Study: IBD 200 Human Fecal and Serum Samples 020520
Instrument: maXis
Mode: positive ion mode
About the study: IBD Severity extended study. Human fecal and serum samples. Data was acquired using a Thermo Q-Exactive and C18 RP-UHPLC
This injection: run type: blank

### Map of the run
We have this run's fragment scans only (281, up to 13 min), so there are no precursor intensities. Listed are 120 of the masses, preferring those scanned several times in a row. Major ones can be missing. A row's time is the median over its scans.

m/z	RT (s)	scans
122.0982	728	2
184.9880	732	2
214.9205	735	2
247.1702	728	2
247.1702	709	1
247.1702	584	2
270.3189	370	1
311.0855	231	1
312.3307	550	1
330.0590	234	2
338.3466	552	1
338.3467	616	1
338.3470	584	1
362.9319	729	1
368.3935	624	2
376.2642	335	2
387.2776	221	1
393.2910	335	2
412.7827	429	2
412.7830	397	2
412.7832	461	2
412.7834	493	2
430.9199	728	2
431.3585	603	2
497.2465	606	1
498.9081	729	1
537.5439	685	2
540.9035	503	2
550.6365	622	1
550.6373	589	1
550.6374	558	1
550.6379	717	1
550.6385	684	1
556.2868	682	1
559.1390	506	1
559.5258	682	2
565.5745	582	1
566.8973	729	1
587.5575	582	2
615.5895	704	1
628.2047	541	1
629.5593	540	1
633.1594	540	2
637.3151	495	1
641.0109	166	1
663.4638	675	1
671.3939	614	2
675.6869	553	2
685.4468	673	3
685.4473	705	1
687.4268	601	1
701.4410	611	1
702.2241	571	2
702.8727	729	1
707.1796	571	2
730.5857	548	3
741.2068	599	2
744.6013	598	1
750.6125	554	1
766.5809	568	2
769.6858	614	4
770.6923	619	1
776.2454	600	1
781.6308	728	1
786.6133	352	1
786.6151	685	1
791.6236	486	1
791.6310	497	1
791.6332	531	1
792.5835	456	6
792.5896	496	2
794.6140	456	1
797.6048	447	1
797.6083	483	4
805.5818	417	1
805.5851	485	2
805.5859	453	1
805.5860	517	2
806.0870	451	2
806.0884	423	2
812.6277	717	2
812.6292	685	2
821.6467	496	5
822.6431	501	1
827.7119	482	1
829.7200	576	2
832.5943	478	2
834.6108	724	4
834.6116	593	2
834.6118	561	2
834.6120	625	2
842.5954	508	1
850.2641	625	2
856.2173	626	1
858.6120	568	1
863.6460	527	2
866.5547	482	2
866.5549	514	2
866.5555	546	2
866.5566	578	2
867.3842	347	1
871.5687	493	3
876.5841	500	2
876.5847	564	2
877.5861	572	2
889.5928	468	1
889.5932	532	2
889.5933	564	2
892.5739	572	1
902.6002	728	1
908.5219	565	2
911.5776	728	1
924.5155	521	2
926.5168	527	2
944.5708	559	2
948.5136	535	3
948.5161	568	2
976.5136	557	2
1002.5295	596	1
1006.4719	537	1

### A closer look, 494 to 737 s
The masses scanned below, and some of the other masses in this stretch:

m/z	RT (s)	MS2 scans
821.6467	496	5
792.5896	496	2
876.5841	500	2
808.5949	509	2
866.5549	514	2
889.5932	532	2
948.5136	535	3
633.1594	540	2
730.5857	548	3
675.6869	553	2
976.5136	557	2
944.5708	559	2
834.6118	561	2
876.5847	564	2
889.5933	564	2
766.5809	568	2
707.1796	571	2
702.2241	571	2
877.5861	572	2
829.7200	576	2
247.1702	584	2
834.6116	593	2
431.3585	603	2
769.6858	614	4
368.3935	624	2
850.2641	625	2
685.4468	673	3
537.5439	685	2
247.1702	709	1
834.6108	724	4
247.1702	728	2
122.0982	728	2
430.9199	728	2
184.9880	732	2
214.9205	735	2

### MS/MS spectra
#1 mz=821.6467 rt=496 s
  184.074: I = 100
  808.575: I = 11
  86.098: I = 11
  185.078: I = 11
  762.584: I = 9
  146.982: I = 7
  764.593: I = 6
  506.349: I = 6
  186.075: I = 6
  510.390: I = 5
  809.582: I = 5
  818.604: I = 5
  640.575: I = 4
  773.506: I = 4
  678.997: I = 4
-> Ion C48H90N2O6P+, likely [M+H]+ of C48H89N2O6P; structure open.
Annotated peaks:
86.098 = C5H12N+
146.982 = C4H4O4P+
510.390 = C26H57NO6P+
762.584 = C45H81NO6P+ loss of C3H9N
764.593 = C45H83NO6P+ loss of C3H7N

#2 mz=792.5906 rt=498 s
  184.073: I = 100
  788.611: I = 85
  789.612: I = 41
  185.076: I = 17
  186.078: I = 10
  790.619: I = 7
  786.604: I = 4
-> Ion C46H83NO7P+, likely [M+H]+ of C46H82NO7P; structure open. Some main peaks are unassigned, so the spectrum may be mixed.

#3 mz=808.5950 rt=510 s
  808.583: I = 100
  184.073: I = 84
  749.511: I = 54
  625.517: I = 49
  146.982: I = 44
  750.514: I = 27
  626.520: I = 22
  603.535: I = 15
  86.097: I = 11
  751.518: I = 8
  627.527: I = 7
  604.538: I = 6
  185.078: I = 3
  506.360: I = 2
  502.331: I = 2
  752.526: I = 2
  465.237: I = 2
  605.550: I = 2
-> Ion formula probably C46H83NO8P+. Another ion of the same compound would help confirm this.
Annotated peaks:
86.097 = C5H12N+
603.535 = C39H71O4+
749.511 = C43H74O8P+ loss of C3H9N
750.514 = C42H73NO8P+ loss of C4H10
808.583 = precursor

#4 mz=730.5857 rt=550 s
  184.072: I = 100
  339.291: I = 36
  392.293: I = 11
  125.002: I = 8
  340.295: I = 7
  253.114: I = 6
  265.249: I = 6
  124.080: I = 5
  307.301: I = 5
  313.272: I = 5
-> Ion formula probably C41H81NO7P+.
Annotated peaks:
307.301 = C21H39O+
313.272 = C19H37O3+
339.291 = C21H39O3+

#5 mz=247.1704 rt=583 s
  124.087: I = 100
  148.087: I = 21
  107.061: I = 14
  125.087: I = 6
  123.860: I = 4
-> Ion formula probably C12H19N6+.
Annotated peaks:
107.061 = C6H7N2+ loss of C6H12N4
124.087 = C6H10N3+ loss of C6H9N3
148.087 = C8H10N3+ loss of C4H9N3

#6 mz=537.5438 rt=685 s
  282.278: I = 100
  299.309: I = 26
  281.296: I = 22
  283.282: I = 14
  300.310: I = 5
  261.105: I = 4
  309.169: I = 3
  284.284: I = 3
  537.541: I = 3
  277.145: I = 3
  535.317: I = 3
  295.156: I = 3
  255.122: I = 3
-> Tentatively N-[2-(hexadecanoylamino)ethyl]hexadecanamide, CCCCCCCCCCCCCCCC(=O)NCCNC(=O)CCCCCCCCCCCCCCC or a related isomer (C34H68N2O2, [M+H]+).
Annotated peaks:
281.296 = C18H37N2+
282.278 = C18H36NO+
299.309 = C18H39N2O+

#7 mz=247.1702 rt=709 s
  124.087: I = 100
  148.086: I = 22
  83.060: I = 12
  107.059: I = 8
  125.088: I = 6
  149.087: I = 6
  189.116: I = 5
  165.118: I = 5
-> Ion formula probably C12H19N6+.
Annotated peaks:
83.060 = C4H7N2+ loss of C8H12N4
107.059 = C6H7N2+ loss of C6H12N4
124.087 = C6H10N3+ loss of C6H9N3
148.086 = C8H10N3+ loss of C4H9N3

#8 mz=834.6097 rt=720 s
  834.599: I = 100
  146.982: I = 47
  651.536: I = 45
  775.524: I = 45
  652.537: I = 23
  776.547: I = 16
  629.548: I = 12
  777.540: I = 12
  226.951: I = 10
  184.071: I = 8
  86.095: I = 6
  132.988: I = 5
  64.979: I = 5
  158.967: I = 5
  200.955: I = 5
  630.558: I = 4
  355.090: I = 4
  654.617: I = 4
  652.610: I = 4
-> Ion formula probably C46H86NNaO8P+.
Annotated peaks:
86.095 = C5H12N+
146.982 = C2H5NaO4P+
200.955 = C4H3NaO6P+
775.524 = C43H77NaO8P+ loss of C3H9N
776.547 = C43H80NNaO7P+ loss of C3H6O
777.540 = C43H79NaO8P+ loss of C3H7N
834.599 = precursor

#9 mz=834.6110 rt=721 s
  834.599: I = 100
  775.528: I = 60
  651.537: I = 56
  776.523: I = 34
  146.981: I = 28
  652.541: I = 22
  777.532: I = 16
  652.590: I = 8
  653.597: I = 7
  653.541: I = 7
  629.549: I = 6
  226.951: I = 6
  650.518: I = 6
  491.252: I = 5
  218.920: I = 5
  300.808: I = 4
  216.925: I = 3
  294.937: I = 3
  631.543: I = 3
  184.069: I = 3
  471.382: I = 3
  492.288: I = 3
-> Ion formula probably C46H86NNaO8P+. Class: Glycerophospholipids.
Annotated peaks:
146.981 = C2H5NaO4P+
491.252 = C25H41NaO6P+
775.528 = C43H77NaO8P+ loss of C3H9N
776.523 = C42H76NNaO8P+ loss of C4H10
834.599 = precursor

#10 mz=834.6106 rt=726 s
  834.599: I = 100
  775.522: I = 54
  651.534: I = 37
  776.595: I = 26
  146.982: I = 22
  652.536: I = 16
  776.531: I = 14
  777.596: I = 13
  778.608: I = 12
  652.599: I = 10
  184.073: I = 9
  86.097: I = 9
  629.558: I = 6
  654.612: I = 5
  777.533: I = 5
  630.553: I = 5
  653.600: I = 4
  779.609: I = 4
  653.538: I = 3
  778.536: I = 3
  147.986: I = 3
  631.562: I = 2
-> Ion formula probably C48H85NO8P+. A better scan would help confirm this.
Annotated peaks:
86.097 = C5H12N+
775.522 = C45H76O8P+ loss of C3H9N
778.536 = C44H77NO8P+ loss of C4H8
778.608 = C46H85NO6P+ loss of C2O2

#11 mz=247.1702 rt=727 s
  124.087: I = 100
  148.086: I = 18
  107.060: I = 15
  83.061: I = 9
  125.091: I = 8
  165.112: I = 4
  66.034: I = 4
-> Ion formula probably C12H19N6+.
Annotated peaks:
83.061 = C4H7N2+ loss of C8H12N4
107.060 = C6H7N2+ loss of C6H12N4
124.087 = C6H10N3+ loss of C6H9N3
148.086 = C8H10N3+ loss of C4H9N3
165.112 = C8H13N4+ loss of C4H6N2

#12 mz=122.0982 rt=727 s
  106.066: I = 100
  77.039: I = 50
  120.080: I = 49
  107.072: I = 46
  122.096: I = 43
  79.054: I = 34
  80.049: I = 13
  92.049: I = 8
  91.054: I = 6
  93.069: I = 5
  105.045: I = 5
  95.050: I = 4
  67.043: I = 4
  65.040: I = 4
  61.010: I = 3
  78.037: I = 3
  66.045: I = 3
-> Ion C8H12N+, likely [M+H]+ of C8H11N; structure open.
Annotated peaks:
77.039 = C6H5+ loss of C2H7N
79.054 = C6H7+ loss of C2H5N
80.049 = C5H6N+ loss of C3H6
91.054 = C7H7+ loss of CH5N
92.049 = C6H6N+ loss of C2H6
93.069 = C7H9+ loss of CH3N
106.066 = C7H8N+ loss of CH4
122.096 = precursor
Structure candidates for C8H11N [M+H]+, most likely first:
2,4,6-Trimethylpyridine, Cc1cc(C)nc(C)c1 25%
2,4-Dimethylaniline, Cc1ccc(N)c(C)c1 7%
N,N-Dimethylaniline, CN(C)c1ccccc1 4%
not listed 64%

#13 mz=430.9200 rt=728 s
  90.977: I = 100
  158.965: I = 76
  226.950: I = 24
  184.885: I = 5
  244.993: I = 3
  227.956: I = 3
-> Likely salt cluster ion: C6H6O12Na7+.

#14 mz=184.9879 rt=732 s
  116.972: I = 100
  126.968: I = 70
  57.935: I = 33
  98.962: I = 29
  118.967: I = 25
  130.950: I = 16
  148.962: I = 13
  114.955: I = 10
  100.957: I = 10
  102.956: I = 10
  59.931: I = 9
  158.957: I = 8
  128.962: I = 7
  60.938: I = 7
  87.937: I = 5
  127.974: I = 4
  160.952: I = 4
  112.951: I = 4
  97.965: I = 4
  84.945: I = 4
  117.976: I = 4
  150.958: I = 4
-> Reads as inorganic or metal-containing ion.

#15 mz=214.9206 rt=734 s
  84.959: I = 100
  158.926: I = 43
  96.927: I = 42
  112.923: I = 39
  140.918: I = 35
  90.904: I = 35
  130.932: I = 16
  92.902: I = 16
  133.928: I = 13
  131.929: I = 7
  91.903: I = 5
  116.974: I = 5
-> Reads as inorganic or metal-containing ion.

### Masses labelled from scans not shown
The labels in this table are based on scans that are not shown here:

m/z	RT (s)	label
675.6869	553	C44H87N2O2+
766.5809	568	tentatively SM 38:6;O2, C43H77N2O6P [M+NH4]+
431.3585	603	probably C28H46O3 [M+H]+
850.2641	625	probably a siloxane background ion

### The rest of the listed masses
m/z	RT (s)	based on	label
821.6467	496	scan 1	probably C48H89N2O6P [M+H]+
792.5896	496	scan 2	probably C46H82NO7P [M+H]+ (the spectrum may be mixed)
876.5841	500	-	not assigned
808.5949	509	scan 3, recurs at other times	tentatively C46H83NO8P+ (perhaps background, or a peak's tail)
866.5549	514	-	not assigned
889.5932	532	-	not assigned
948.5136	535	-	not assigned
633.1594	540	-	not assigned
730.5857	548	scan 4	tentatively C41H81NO7P+
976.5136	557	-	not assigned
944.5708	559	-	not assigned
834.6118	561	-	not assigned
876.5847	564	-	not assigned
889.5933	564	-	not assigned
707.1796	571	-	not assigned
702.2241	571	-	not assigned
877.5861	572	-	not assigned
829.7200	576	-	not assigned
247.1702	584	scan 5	tentatively C12H19N6+
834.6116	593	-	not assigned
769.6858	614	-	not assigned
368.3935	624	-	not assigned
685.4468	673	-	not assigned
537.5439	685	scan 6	tentatively N-[2-(hexadecanoylamino)ethyl]hexadecanamide or an isomer, C34H68N2O2 [M+H]+, usually a lab contaminant
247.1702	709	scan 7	tentatively C12H19N6+
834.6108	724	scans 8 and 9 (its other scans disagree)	tentatively C46H86NNaO8P+
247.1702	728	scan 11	tentatively C12H19N6+
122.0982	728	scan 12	probably C8H11N [M+H]+
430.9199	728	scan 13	probably a salt cluster ion
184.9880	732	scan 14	probably an inorganic or metal-containing ion
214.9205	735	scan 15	probably an inorganic or metal-containing ion